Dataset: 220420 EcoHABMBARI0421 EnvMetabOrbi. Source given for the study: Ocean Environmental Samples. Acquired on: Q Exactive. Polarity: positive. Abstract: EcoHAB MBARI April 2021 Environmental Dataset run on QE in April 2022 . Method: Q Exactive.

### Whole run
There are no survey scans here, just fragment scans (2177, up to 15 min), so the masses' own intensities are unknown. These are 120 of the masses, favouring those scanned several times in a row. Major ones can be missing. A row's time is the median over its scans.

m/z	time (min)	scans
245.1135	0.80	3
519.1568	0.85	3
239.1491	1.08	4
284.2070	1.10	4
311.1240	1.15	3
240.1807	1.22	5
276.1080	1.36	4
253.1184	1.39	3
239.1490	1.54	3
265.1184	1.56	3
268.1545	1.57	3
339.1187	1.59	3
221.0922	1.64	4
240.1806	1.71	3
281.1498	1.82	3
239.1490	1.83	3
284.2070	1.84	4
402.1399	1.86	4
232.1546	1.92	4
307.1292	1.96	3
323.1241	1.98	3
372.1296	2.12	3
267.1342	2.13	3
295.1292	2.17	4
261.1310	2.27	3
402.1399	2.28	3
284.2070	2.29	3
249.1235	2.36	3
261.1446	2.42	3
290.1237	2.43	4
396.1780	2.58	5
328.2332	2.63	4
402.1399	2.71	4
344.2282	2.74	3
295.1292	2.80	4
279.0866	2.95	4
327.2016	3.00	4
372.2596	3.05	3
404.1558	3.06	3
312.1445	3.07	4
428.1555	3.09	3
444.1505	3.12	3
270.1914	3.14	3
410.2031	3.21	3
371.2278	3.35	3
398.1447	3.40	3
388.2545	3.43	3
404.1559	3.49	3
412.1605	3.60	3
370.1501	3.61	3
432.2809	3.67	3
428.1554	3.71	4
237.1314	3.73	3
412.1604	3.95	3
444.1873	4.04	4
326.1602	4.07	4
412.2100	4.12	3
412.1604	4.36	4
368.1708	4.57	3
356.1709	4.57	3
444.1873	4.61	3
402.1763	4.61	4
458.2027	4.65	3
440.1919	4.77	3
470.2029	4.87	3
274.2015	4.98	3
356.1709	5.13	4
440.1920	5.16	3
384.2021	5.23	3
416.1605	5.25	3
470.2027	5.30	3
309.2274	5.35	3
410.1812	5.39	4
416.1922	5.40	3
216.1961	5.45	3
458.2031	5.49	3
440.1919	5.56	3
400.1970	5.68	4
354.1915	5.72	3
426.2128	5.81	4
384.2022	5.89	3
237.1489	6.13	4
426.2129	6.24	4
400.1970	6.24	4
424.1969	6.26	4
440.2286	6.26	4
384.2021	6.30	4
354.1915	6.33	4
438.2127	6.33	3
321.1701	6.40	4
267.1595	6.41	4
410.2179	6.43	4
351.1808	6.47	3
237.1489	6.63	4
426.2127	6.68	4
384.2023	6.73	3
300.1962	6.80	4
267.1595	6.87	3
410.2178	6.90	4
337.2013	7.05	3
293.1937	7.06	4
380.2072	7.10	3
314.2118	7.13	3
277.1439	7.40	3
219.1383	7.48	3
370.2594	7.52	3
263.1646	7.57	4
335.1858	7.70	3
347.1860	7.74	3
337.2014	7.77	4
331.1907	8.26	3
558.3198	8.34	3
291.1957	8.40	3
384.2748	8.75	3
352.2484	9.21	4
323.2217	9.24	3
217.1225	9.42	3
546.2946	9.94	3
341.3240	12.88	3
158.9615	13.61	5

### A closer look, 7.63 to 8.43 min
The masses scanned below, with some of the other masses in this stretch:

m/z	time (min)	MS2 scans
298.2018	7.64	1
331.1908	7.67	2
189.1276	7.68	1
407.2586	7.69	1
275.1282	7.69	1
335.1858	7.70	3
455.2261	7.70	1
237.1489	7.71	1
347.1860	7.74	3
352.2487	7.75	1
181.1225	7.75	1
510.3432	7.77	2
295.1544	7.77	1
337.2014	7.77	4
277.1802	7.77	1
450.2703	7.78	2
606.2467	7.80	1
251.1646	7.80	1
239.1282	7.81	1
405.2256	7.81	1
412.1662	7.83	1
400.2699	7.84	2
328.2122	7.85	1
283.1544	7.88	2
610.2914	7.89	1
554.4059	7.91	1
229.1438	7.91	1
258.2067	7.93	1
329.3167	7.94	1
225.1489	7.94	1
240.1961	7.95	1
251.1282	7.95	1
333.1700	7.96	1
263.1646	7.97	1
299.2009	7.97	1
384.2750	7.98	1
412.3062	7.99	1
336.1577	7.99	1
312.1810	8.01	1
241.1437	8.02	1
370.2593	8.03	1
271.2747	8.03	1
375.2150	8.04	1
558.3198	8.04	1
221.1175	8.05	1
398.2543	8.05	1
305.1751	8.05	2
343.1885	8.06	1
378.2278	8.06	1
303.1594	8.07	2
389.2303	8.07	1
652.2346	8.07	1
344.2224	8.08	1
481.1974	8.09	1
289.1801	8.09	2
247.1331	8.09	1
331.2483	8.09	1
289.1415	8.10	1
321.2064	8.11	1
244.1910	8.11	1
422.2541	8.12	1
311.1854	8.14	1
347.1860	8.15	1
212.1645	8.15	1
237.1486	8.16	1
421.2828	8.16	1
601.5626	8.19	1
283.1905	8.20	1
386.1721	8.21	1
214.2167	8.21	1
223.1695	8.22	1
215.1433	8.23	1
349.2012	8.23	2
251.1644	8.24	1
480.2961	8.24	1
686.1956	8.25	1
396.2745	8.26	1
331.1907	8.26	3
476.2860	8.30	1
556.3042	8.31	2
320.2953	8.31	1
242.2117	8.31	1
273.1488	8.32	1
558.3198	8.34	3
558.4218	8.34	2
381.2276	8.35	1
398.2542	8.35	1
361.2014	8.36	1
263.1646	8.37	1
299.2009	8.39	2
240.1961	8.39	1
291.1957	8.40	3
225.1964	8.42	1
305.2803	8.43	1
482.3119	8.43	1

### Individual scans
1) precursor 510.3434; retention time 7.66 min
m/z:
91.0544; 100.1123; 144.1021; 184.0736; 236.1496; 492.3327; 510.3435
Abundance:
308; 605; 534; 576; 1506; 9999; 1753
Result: Likely formula C28H47NO7 ([M+H]+, ion C28H48NO7+).
Fragment ions: 510.3435: C28H48NO7+ precursor | 492.3327: C28H46NO6+ loss of H2O | 236.1496: C10H22NO5+ | 144.1021: C7H14NO2+ | 100.1123: C6H14N+

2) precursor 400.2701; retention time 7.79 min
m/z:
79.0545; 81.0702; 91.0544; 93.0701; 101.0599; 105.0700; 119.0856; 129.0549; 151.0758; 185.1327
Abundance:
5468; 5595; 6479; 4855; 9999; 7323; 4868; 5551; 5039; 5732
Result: Likely formula C21H34O6 ([M+NH4]+, ion C21H38NO6+).
Fragment ions: 185.1327: C14H17+ | 151.0758: C9H11O2+ | 129.0549: C6H9O3+ | 119.0856: C9H11+ | 105.0700: C8H9+ | 101.0599: C5H9O2+ | 93.0701: C7H9+ | 91.0544: C7H7+ | 81.0702: C6H9+ | 79.0545: C6H7+

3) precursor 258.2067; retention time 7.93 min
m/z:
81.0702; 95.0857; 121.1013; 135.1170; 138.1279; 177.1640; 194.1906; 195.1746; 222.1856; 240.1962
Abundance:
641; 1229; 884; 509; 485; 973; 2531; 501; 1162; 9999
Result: Likely formula C14H27NO3 ([M+H]+, ion C14H28NO3+). Likely class: Fatty Acyls.
Fragment ions: 240.1962: C14H26NO2+ loss of H2O | 222.1856: C14H24NO+ loss of 2 H2O | 195.1746: C13H23O+ loss of CH5NO2 | 194.1906: C13H24N+ loss of CH2O2 + H2O | 177.1640: C13H21+ | 138.1279: C9H16N+ | 135.1170: C10H15+ | 121.1013: C9H13+ | 95.0857: C7H11+ | 81.0702: C6H9+
Chance of each structure for C14H27NO3 [M+H]+: 14-amino-14-oxotetradecanoic acid, NC(=O)CCCCCCCCCCCCC(=O)O (in silico) (12%) | 14-amino-7-oxotetradecanoic acid, NCCCCCCCC(=O)CCCCCC(=O)O (6%) | not listed (82%)

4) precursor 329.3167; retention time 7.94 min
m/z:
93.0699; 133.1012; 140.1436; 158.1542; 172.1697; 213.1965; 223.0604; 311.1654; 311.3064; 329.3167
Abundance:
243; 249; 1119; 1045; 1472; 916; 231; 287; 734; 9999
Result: Likely formula C19H40N2O2 ([M+H]+, ion C19H41N2O2+).
Fragment ions: 329.3167: C19H41N2O2+ precursor | 311.3064: C19H39N2O+ loss of H2O | 213.1965: C12H25N2O+ | 172.1697: C10H22NO+ | 158.1542: C9H20NO+ | 140.1436: C9H18N+ | 133.1012: C10H13+ | 93.0699: C7H9+

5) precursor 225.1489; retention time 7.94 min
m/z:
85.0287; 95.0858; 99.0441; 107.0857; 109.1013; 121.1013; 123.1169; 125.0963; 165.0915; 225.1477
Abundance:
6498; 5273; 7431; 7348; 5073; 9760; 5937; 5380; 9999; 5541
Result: Ion formula C13H21O3+; adduct and structure open.
Fragment ions: 225.1477: C13H21O3+ precursor | 165.0915: C10H13O2+ loss of C3H8O | 125.0963: C8H13O+ | 123.1169: C9H15+ | 121.1013: C9H13+ | 109.1013: C8H13+ | 107.0857: C8H11+ | 99.0441: C5H7O2+ | 95.0858: C7H11+ | 85.0287: C4H5O2+

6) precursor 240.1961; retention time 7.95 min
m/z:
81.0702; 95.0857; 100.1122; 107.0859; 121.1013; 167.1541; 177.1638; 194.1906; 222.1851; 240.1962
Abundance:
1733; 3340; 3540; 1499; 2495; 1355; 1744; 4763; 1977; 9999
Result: Appears at about the same time as scan 3, and together they fit one molecule, C14H27NO3, as [M+H]+ there and [M+H-H2O]+ here. The ion is then C14H26NO2+.
Fragment ions: 240.1962: C14H26NO2+ precursor | 222.1851: C14H24NO+ loss of H2O | 194.1906: C13H24N+ loss of CH2O2 | 177.1638: C13H21+ loss of CH5NO2 | 121.1013: C9H13+ | 107.0859: C8H11+ | 100.1122: C6H14N+ | 95.0857: C7H11+ | 81.0702: C6H9+

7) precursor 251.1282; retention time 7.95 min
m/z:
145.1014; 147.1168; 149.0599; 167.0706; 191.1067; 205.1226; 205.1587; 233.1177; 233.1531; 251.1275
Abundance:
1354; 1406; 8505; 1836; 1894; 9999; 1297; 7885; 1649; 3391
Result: Likely formula C14H18O4 ([M+H]+, ion C14H19O4+).
Fragment ions: 251.1275: C14H19O4+ precursor | 233.1177: C14H17O3+ loss of H2O | 205.1226: C13H17O2+ loss of CH2O2 | 191.1067: C12H15O2+ loss of C2H4O2 | 167.0706: C9H11O3+ loss of C5H8O | 149.0599: C9H9O2+ | 147.1168: C11H15+ | 145.1014: C11H13+

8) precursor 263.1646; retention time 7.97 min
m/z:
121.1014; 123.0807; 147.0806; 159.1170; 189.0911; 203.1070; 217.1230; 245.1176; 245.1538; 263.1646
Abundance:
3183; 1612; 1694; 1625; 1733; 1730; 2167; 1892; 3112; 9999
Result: Ion formula C16H23O3+; adduct and structure open.
Fragment ions: 263.1646: C16H23O3+ precursor | 245.1538: C16H21O2+ loss of H2O | 217.1230: C14H17O2+ loss of C2H6O | 203.1070: C13H15O2+ loss of C3H8O | 189.0911: C12H13O2+ loss of C4H10O | 159.1170: C12H15+ | 147.0806: C10H11O+ | 123.0807: C8H11O+ | 121.1014: C9H13+

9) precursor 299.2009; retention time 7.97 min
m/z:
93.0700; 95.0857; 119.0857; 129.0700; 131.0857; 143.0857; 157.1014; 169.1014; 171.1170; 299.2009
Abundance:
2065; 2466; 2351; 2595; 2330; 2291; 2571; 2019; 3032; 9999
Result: Ion formula C20H27O2+; adduct and structure open.
Fragment ions: 299.2009: C20H27O2+ precursor | 171.1170: C13H15+ | 169.1014: C13H13+ | 157.1014: C12H13+ | 143.0857: C11H11+ | 131.0857: C10H11+ | 129.0700: C10H9+ | 119.0857: C9H11+ | 95.0857: C7H11+ | 93.0700: C7H9+

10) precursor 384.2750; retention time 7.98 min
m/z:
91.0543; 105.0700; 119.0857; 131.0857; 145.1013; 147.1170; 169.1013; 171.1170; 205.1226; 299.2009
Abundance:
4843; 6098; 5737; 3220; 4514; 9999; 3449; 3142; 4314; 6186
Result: Likely formula C21H34O5 ([M+NH4]+, ion C21H38NO5+).
Fragment ions: 299.2009: C20H27O2+ | 205.1226: C13H17O2+ | 171.1170: C13H15+ | 169.1013: C13H13+ | 147.1170: C11H15+ | 145.1013: C11H13+ | 131.0857: C10H11+ | 119.0857: C9H11+ | 105.0700: C8H9+ | 91.0543: C7H7+

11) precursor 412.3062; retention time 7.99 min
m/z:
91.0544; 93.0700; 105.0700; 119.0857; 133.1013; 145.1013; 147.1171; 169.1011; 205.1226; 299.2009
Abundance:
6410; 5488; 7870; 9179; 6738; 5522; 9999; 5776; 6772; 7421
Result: Ion formula C23H42NO5+; adduct and structure open.
Fragment ions: 299.2009: C20H27O2+ | 205.1226: C13H17O2+ | 169.1011: C13H13+ | 147.1171: C11H15+ | 145.1013: C11H13+ | 133.1013: C10H13+ | 119.0857: C9H11+ | 105.0700: C8H9+ | 93.0700: C7H9+ | 91.0544: C7H7+

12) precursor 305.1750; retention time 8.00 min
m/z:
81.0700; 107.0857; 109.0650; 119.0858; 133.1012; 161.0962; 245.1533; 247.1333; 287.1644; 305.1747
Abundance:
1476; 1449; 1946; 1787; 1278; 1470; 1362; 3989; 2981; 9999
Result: Ion formula C18H25O4+; adduct and structure open.
Fragment ions: 305.1747: C18H25O4+ precursor | 287.1644: C18H23O3+ loss of H2O | 247.1333: C15H19O3+ loss of C3H6O | 245.1533: C16H21O2+ loss of C2H4O2 | 161.0962: C11H13O+ | 133.1012: C10H13+ | 119.0858: C9H11+ | 109.0650: C7H9O+ | 107.0857: C8H11+ | 81.0700: C6H9+

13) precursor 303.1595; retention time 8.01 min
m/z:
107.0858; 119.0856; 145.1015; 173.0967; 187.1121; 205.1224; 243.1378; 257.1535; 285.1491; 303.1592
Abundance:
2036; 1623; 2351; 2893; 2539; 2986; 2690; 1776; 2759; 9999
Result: Ion formula C18H23O4+; adduct and structure open.
Fragment ions: 303.1592: C18H23O4+ precursor | 285.1491: C18H21O3+ loss of H2O | 257.1535: C17H21O2+ loss of CH2O2 | 243.1378: C16H19O2+ loss of C2H4O2 | 205.1224: C13H17O2+ loss of C5H6O2 | 187.1121: C13H15O+ | 173.0967: C12H13O+ | 145.1015: C11H13+ | 119.0856: C9H11+ | 107.0858: C8H11+

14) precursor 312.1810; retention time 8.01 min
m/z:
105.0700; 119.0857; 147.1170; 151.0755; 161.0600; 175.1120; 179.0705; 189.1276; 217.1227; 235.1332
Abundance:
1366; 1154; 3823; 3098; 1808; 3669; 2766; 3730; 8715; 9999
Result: Ion formula C16H26NO5+; adduct and structure open.
Fragment ions: 235.1332: C14H19O3+ loss of C2H7NO2 | 217.1227: C14H17O2+ | 189.1276: C13H17O+ | 179.0705: C10H11O3+ | 175.1120: C12H15O+ | 161.0600: C10H9O2+ | 151.0755: C9H11O2+ | 147.1170: C11H15+ | 119.0857: C9H11+ | 105.0700: C8H9+

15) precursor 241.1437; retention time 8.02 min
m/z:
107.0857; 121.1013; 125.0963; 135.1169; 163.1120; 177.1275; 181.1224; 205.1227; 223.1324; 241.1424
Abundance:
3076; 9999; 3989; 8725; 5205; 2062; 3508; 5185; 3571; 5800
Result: Likely formula C13H20O4 ([M+H]+, ion C13H21O4+).
Fragment ions: 241.1424: C13H21O4+ precursor | 223.1324: C13H19O3+ loss of H2O | 205.1227: C13H17O2+ loss of 2 H2O | 181.1224: C11H17O2+ loss of C2H4O2 | 177.1275: C12H17O+ loss of CH2O2 + H2O | 163.1120: C11H15O+ loss of C2H6O3 | 135.1169: C10H15+ | 125.0963: C8H13O+ | 121.1013: C9H13+ | 107.0857: C8H11+

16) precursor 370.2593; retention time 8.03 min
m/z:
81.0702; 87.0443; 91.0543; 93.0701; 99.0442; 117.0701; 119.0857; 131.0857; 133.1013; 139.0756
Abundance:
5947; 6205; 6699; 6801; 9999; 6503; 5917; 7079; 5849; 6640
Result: Ion formula C20H36NO5+; adduct and structure open.
Fragment ions: 139.0756: C8H11O2+ | 133.1013: C10H13+ | 131.0857: C10H11+ | 119.0857: C9H11+ | 117.0701: C9H9+ | 99.0442: C5H7O2+ | 93.0701: C7H9+ | 91.0543: C7H7+ | 87.0443: C4H7O2+ | 81.0702: C6H9+

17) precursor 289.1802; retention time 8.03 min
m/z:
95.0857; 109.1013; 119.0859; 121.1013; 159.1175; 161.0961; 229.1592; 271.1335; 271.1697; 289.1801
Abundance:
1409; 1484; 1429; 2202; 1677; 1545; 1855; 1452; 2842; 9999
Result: Ion formula C18H25O3+; adduct and structure open.
Fragment ions: 289.1801: C18H25O3+ precursor | 271.1697: C18H23O2+ loss of H2O | 229.1592: C16H21O+ loss of C2H4O2 | 161.0961: C11H13O+ | 159.1175: C12H15+ | 121.1013: C9H13+ | 119.0859: C9H11+ | 109.1013: C8H13+ | 95.0857: C7H11+

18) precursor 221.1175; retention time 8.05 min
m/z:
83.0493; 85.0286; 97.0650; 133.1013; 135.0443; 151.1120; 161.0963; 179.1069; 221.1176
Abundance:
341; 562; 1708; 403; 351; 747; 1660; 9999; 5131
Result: Ion formula C13H17O3+; adduct and structure open.
Fragment ions: 221.1176: C13H17O3+ precursor | 179.1069: C11H15O2+ loss of C2H2O | 161.0963: C11H13O+ loss of C2H4O2 | 151.1120: C10H15O+ loss of C3H2O2 | 133.1013: C10H13+ loss of C3H4O3 | 97.0650: C6H9O+ | 85.0286: C4H5O2+

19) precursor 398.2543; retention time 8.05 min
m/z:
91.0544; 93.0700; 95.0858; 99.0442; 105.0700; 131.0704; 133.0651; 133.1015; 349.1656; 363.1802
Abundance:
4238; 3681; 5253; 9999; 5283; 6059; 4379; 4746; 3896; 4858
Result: Tentative composition C21H36NO6+.
Fragment ions: 133.1015: C10H13+ | 133.0651: C9H9O+ | 131.0704: C6H11O3+ | 105.0700: C8H9+ | 99.0442: C5H7O2+ | 95.0858: C7H11+ | 93.0700: C7H9+ | 91.0544: C7H7+

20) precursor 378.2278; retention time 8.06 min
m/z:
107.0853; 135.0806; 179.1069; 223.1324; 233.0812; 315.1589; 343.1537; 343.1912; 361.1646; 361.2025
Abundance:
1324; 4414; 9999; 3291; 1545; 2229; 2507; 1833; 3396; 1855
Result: Likely formula C21H28O5 ([M+NH4]+, ion C21H32NO5+). Likely class: Benzene and substituted derivatives.
Fragment ions: 361.2025: C21H29O5+ loss of NH3 | 343.1912: C21H27O4+ loss of H2O + NH3 | 315.1589: C19H23O4+ | 233.0812: C13H13O4+ | 223.1324: C13H19O3+ | 179.1069: C11H15O2+ | 135.0806: C9H11O+ | 107.0853: C8H11+
Chance of each structure for C21H28O5 [M+NH4]+: CC(C)(c1ccc(OCCO)cc1)c1ccc(OCCOCCO)cc1 (24%) | not listed (76%)

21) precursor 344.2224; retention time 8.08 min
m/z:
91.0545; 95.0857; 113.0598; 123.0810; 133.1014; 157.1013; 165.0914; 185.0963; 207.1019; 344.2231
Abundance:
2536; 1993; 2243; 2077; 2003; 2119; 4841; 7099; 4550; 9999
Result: Ion formula C21H30NO3+; adduct and structure open.
Fragment ions: 344.2231: C21H30NO3+ precursor | 207.1019: C12H15O3+ | 185.0963: C13H13O+ | 165.0914: C10H13O2+ | 157.1013: C12H13+ | 133.1014: C10H13+ | 123.0810: C8H11O+ | 113.0598: C6H9O2+ | 95.0857: C7H11+ | 91.0545: C7H7+

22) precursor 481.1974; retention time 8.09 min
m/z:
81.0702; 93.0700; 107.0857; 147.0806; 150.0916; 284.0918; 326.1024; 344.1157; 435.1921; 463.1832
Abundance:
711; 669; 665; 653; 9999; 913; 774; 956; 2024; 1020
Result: Likely formula C26H28N2O7 ([M+H]+, ion C26H29N2O7+).
Fragment ions: 435.1921: C25H27N2O5+ loss of CH2O2 | 326.1024: C18H16NO5+ | 284.0918: C16H14NO4+ | 150.0916: C9H12NO+ | 147.0806: C10H11O+ | 107.0857: C8H11+ | 93.0700: C7H9+ | 81.0702: C6H9+

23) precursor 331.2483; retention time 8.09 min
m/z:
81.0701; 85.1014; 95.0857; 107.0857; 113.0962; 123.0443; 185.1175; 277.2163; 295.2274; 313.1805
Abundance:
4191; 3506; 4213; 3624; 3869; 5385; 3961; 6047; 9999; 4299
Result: Likely formula C18H34O5 ([M+H]+, ion C18H35O5+).
Fragment ions: 295.2274: C18H31O3+ loss of 2 H2O | 277.2163: C18H29O2+ loss of 3 H2O | 185.1175: C10H17O3+ | 123.0443: C7H7O2+ | 113.0962: C7H13O+ | 107.0857: C8H11+ | 95.0857: C7H11+ | 85.1014: C6H13+ | 81.0701: C6H9+

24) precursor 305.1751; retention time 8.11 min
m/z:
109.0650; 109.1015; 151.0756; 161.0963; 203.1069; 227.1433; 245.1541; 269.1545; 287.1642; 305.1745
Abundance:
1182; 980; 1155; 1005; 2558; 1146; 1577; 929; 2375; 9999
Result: Ion formula C18H25O4+; adduct and structure open.
Fragment ions: 305.1745: C18H25O4+ precursor | 287.1642: C18H23O3+ loss of H2O | 269.1545: C18H21O2+ loss of 2 H2O | 245.1541: C16H21O2+ loss of C2H4O2 | 227.1433: C16H19O+ loss of C2H6O3 | 203.1069: C13H15O2+ | 161.0963: C11H13O+ | 151.0756: C9H11O2+ | 109.1015: C8H13+ | 109.0650: C7H9O+

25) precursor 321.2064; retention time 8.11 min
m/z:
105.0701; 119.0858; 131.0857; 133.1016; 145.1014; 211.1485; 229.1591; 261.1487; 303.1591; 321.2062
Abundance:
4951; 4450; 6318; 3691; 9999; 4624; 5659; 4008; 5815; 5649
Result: Likely formula C19H28O4 ([M+H]+, ion C19H29O4+).
Fragment ions: 321.2062: C19H29O4+ precursor | 261.1487: C16H21O3+ loss of C3H8O | 229.1591: C16H21O+ loss of C3H8O3 | 211.1485: C16H19+ | 145.1014: C11H13+ | 133.1016: C10H13+ | 131.0857: C10H11+ | 119.0858: C9H11+ | 105.0701: C8H9+

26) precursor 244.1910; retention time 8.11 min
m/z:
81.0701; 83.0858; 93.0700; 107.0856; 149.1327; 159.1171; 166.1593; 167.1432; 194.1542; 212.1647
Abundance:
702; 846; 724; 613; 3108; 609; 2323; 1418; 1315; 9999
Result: Ion formula C13H26NO3+; adduct and structure open.
Fragment ions: 212.1647: C12H22NO2+ loss of CH4O | 194.1542: C12H20NO+ | 167.1432: C11H19O+ loss of C2H7NO2 | 166.1593: C11H20N+ loss of C2H6O3 | 159.1171: C12H15+ | 149.1327: C11H17+ | 107.0856: C8H11+ | 93.0700: C7H9+ | 83.0858: C6H11+ | 81.0701: C6H9+

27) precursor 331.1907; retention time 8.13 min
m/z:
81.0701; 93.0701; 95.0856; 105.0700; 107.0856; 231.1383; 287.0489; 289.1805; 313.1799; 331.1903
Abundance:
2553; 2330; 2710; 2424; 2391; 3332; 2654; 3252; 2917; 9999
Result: Ion formula C20H27O4+; adduct and structure open.
Fragment ions: 331.1903: C20H27O4+ precursor | 313.1799: C20H25O3+ loss of H2O | 289.1805: C18H25O3+ loss of C2H2O | 231.1383: C15H19O2+ | 107.0856: C8H11+ | 105.0700: C8H9+ | 95.0856: C7H11+ | 93.0701: C7H9+ | 81.0701: C6H9+

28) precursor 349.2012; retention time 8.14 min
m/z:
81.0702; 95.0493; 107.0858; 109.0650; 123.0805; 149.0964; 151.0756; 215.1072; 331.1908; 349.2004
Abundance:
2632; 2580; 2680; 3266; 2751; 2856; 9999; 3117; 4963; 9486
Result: Ion formula C20H29O5+; adduct and structure open.
Fragment ions: 349.2004: C20H29O5+ precursor | 331.1908: C20H27O4+ loss of H2O | 215.1072: C14H15O2+ | 151.0756: C9H11O2+ | 149.0964: C10H13O+ | 123.0805: C8H11O+ | 109.0650: C7H9O+ | 107.0858: C8H11+ | 95.0493: C6H7O+ | 81.0702: C6H9+

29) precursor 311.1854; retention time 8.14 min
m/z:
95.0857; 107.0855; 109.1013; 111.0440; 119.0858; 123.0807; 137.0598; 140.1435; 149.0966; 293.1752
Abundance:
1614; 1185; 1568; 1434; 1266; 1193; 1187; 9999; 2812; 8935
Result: Likely formula C17H26O5 ([M+H]+, ion C17H27O5+).
Fragment ions: 293.1752: C17H25O4+ loss of H2O | 149.0966: C10H13O+ | 137.0598: C8H9O2+ | 123.0807: C8H11O+ | 119.0858: C9H11+ | 111.0440: C6H7O2+ | 109.1013: C8H13+ | 107.0855: C8H11+ | 95.0857: C7H11+

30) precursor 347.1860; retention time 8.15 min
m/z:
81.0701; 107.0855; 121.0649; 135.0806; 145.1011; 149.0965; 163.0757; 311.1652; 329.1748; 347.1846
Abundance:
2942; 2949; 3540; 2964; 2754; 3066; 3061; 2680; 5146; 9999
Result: Ion formula C20H27O5+; adduct and structure open.
Fragment ions: 347.1846: C20H27O5+ precursor | 329.1748: C20H25O4+ loss of H2O | 311.1652: C20H23O3+ loss of 2 H2O | 163.0757: C10H11O2+ | 149.0965: C10H13O+ | 145.1011: C11H13+ | 135.0806: C9H11O+ | 121.0649: C8H9O+ | 107.0855: C8H11+ | 81.0701: C6H9+

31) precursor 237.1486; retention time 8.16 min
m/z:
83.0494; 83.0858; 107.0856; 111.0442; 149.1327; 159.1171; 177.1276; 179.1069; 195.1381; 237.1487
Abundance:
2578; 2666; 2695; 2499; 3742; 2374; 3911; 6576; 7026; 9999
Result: Likely formula C14H20O3 ([M+H]+, ion C14H21O3+).
Fragment ions: 237.1487: C14H21O3+ precursor | 195.1381: C12H19O2+ loss of C2H2O | 179.1069: C11H15O2+ loss of C3H6O | 177.1276: C12H17O+ loss of C2H4O2 | 159.1171: C12H15+ loss of C2H6O3 | 149.1327: C11H17+ loss of C3H4O3 | 111.0442: C6H7O2+ | 107.0856: C8H11+ | 83.0858: C6H11+ | 83.0494: C5H7O+

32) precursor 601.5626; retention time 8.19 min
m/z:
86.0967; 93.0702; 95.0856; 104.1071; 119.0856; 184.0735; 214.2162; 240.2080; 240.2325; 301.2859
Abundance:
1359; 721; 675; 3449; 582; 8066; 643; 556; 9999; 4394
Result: Fragments with one fitting formula: 119.0856 C9H11+, 104.1071 C5H14NO+, 95.0856 C7H11+, 93.0702 C7H9+, 86.0967 C5H12N+. Commonly read as 104.1071 (choline), though other structures fit. Formula: undetermined. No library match.

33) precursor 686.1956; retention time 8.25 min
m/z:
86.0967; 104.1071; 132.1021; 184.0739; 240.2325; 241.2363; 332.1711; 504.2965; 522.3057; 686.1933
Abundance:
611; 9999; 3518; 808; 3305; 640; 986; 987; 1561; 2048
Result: Fragments with one fitting formula: 132.1021 C6H14NO2+, 104.1071 C5H14NO+, 86.0967 C5H12N+. Commonly read as 104.1071 (choline), though other structures fit. Formula: undetermined. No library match.

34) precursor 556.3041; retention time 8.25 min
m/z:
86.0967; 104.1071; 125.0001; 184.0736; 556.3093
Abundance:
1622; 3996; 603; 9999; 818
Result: Ion formula C28H47NO8P+; adduct and structure open. Likely class: Glycerophospholipids.
Fragment ions: 556.3093: C28H47NO8P+ precursor | 184.0736: C5H15NO4P+ | 125.0001: C2H6O4P+ | 104.1071: C5H14NO+ | 86.0967: C5H12N+

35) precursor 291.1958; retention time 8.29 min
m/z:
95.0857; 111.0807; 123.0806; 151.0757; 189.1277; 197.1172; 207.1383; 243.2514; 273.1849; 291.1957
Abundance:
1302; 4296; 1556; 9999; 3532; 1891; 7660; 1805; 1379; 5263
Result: Ion formula C18H27O3+; adduct and structure open.
Fragment ions: 291.1957: C18H27O3+ precursor | 273.1849: C18H25O2+ loss of H2O | 207.1383: C13H19O2+ loss of C5H8O | 197.1172: C11H17O3+ loss of C7H10 | 189.1277: C13H17O+ | 151.0757: C9H11O2+ | 123.0806: C8H11O+ | 111.0807: C7H11O+ | 95.0857: C7H11+

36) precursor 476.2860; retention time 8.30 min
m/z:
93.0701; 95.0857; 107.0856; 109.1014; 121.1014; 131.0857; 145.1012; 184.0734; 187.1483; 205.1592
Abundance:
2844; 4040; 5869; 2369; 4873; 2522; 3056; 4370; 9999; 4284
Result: Candidate ion formulas, none certain: C23H42NO9+ 0.87. If right, neutral C23H38O9, [M+NH4]+. Assuming C23H42NO9+: fragment formulas: 205.1592 C14H21O+, 187.1483 C14H19+, 145.1012 C11H13+, 131.0857 C10H11+, 121.1014 C9H13+, 109.1014 C8H13+, 107.0856 C8H11+, 95.0857 C7H11+, 93.0701 C7H9+. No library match. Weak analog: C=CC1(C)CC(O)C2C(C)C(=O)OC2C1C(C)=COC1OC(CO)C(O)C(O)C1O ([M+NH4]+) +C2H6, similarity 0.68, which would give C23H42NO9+.

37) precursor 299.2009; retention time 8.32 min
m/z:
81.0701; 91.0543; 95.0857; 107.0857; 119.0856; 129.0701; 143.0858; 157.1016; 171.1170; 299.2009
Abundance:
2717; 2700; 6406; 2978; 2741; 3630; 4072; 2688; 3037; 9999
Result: Ion formula C20H27O2+; adduct and structure open.
Fragment ions: 299.2009: C20H27O2+ precursor | 171.1170: C13H15+ | 157.1016: C12H13+ | 143.0858: C11H11+ | 129.0701: C10H9+ | 119.0856: C9H11+ | 107.0857: C8H11+ | 95.0857: C7H11+ | 91.0543: C7H7+ | 81.0701: C6H9+

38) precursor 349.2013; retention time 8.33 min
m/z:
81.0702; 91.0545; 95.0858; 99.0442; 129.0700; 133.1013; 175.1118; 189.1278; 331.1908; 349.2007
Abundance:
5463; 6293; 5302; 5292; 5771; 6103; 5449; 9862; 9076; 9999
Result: Ion formula C20H29O5+; adduct and structure open.
Fragment ions: 349.2007: C20H29O5+ precursor | 331.1908: C20H27O4+ loss of H2O | 189.1278: C13H17O+ | 175.1118: C12H15O+ | 133.1013: C10H13+ | 129.0700: C10H9+ | 99.0442: C5H7O2+ | 95.0858: C7H11+ | 91.0545: C7H7+ | 81.0702: C6H9+

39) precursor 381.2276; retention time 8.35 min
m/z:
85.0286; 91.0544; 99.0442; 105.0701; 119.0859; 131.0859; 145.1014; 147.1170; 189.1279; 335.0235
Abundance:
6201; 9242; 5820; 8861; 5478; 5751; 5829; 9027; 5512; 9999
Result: Likely formula C21H32O6 ([M+H]+, ion C21H33O6+).
Fragment ions: 189.1279: C13H17O+ | 147.1170: C11H15+ | 145.1014: C11H13+ | 131.0859: C10H11+ | 119.0859: C9H11+ | 105.0701: C8H9+ | 99.0442: C5H7O2+ | 91.0544: C7H7+ | 85.0286: C4H5O2+

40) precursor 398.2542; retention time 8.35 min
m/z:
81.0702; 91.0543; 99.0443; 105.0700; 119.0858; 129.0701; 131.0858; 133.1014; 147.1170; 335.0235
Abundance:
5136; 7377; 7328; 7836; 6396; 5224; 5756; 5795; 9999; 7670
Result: Comes out with scan 39, and the two masses fit one molecule, C21H32O6, as [M+H]+ there and [M+NH4]+ here. The ion is then C21H36NO6+.
Fragment ions: 147.1170: C11H15+ | 133.1014: C10H13+ | 131.0858: C10H11+ | 129.0701: C10H9+ | 119.0858: C9H11+ | 105.0700: C8H9+ | 99.0443: C5H7O2+ | 91.0543: C7H7+ | 81.0702: C6H9+

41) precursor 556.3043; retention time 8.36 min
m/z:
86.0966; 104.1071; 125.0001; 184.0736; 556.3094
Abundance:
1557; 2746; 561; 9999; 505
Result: Ion formula C28H47NO8P+; adduct and structure open.
Fragment ions: 556.3094: C28H47NO8P+ precursor | 184.0736: C5H15NO4P+ | 125.0001: C2H6O4P+ | 104.1071: C5H14NO+ | 86.0966: C5H12N+

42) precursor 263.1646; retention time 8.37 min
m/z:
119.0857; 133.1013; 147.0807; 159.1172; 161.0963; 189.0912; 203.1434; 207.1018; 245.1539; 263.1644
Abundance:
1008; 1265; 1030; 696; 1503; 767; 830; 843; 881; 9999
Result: Level 3: related to the [M+H-H2O]+ ion of artemisinin, CC1CCC2C(C)C(=O)OC3OC4(C)CCC1C32OO4, with +CH2 -O (-1.9793 Da). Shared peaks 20, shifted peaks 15. That gives C16H23O3+. The scaffold is a hypothesis.
Fragment ions: 263.1644: C16H23O3+ precursor | 245.1539: C16H21O2+ loss of H2O | 207.1018: C12H15O3+ loss of C4H8 | 203.1434: C14H19O+ loss of C2H4O2 | 189.0912: C12H13O2+ loss of C4H10O | 161.0963: C11H13O+ | 159.1172: C12H15+ | 147.0807: C10H11O+ | 133.1013: C10H13+ | 119.0857: C9H11+

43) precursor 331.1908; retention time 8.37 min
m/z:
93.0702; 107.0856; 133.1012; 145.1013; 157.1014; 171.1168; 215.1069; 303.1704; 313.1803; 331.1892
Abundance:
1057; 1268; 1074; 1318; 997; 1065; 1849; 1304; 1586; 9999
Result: Ion formula C20H27O4+; adduct and structure open.
Fragment ions: 331.1892: C20H27O4+ precursor | 313.1803: C20H25O3+ loss of H2O | 215.1069: C14H15O2+ | 171.1168: C13H15+ | 157.1014: C12H13+ | 145.1013: C11H13+ | 133.1012: C10H13+ | 107.0856: C8H11+ | 93.0702: C7H9+

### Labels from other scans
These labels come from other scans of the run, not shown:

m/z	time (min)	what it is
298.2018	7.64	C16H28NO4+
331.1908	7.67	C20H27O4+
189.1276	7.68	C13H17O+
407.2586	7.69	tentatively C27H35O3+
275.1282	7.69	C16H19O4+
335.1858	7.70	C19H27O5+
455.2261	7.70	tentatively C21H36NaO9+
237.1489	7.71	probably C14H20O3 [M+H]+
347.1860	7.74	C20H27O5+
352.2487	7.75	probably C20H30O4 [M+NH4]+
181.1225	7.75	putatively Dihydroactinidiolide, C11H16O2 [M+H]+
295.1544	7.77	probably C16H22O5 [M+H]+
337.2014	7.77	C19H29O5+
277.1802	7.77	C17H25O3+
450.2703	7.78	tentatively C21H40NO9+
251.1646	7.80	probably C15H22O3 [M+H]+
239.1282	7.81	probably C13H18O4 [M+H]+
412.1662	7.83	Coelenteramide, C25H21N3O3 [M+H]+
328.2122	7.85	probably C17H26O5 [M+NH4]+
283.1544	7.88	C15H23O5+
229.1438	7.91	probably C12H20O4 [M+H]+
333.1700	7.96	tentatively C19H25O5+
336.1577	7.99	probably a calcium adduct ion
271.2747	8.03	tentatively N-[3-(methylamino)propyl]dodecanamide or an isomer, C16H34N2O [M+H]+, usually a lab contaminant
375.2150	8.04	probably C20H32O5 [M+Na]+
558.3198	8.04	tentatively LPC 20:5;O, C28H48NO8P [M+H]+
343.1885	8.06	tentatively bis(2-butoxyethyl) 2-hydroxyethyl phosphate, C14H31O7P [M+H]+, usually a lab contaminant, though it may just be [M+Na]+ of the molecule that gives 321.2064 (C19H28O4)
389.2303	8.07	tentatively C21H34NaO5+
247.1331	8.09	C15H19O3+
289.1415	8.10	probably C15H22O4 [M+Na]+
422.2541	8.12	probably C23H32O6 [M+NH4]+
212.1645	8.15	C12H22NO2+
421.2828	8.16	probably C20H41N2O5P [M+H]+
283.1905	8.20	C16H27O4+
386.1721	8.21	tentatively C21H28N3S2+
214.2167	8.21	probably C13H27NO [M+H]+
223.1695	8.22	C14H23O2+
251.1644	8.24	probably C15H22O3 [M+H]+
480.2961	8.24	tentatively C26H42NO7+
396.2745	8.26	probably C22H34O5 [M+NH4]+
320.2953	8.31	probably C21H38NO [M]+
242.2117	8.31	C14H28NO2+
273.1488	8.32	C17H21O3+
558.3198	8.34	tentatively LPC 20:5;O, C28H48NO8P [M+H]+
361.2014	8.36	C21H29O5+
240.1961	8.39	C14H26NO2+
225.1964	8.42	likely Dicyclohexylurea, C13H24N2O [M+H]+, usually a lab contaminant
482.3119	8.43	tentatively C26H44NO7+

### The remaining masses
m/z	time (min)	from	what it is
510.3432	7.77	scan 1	probably C28H47NO7 [M+H]+
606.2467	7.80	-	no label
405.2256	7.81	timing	probably [M+Na]+ of the molecule that gives 400.2699 (C21H34O6)
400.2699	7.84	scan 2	probably C21H34O6 [M+NH4]+
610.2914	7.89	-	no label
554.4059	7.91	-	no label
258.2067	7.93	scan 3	probably C14H27NO3 [M+H]+
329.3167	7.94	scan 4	probably C19H40N2O2 [M+H]+
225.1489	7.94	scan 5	C13H21O3+
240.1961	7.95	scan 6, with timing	probably [M+H-H2O]+ of the molecule that gives 258.2067 (C14H27NO3)
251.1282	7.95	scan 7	probably C14H18O4 [M+H]+
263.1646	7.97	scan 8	C16H23O3+
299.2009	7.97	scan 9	C20H27O2+
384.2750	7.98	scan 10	probably C21H34O5 [M+NH4]+
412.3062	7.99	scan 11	C23H42NO5+
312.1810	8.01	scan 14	C16H26NO5+
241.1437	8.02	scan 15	probably C13H20O4 [M+H]+
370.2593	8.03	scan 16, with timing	probably [M+NH4]+ of the molecule that gives 375.2150 (C20H32O5)
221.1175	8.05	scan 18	C13H17O3+
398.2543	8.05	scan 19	tentatively C21H36NO6+
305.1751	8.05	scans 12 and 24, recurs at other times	C18H25O4+ (perhaps background, or a peak's tail)
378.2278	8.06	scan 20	probably C21H28O5 [M+NH4]+
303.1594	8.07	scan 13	C18H23O4+
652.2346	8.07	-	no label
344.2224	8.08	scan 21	C21H30NO3+
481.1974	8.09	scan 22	probably C26H28N2O7 [M+H]+
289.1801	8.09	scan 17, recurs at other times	C18H25O3+ (perhaps background, or a peak's tail)
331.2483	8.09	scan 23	probably C18H34O5 [M+H]+
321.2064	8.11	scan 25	probably C19H28O4 [M+H]+
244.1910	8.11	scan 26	C13H26NO3+
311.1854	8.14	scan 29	probably C17H26O5 [M+H]+
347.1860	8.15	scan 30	C20H27O5+
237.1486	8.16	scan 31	probably C14H20O3 [M+H]+
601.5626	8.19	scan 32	no label
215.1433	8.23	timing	probably [M+H-2H2O]+ of the molecule that gives 251.1644 (C15H22O3)
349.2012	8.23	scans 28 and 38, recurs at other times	C20H29O5+ (perhaps background, or a peak's tail)
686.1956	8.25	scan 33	no label
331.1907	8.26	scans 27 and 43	C20H27O4+
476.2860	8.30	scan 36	no label
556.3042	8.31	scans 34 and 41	C28H47NO8P+
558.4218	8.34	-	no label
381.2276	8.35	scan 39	probably C21H32O6 [M+H]+
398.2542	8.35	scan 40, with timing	probably [M+NH4]+ of the molecule that gives 381.2276 (C21H32O6)
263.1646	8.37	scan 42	C16H23O3+
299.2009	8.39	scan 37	C20H27O2+
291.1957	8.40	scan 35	C18H27O3+
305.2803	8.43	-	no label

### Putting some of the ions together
- At 7.84 min, 2 masses probably come from one molecule, C21H34O6: 400.2699 [M+NH4]+ and 405.2256 [M+Na]+.
- At 7.93 min, 2 masses probably come from one molecule, C14H27NO3: 258.2067 [M+H]+ and 240.1961 [M+H-H2O]+.
- At 8.04 min, 2 masses probably come from one molecule, C20H32O5: 375.2150 [M+Na]+ and 370.2593 [M+NH4]+.
- At 8.24 min, 2 masses probably come from one molecule, C15H22O3: 251.1644 [M+H]+ and 215.1433 [M+H-2H2O]+.
- At 8.35 min, 2 masses probably come from one molecule, C21H32O6: 381.2276 [M+H]+ and 398.2542 [M+NH4]+.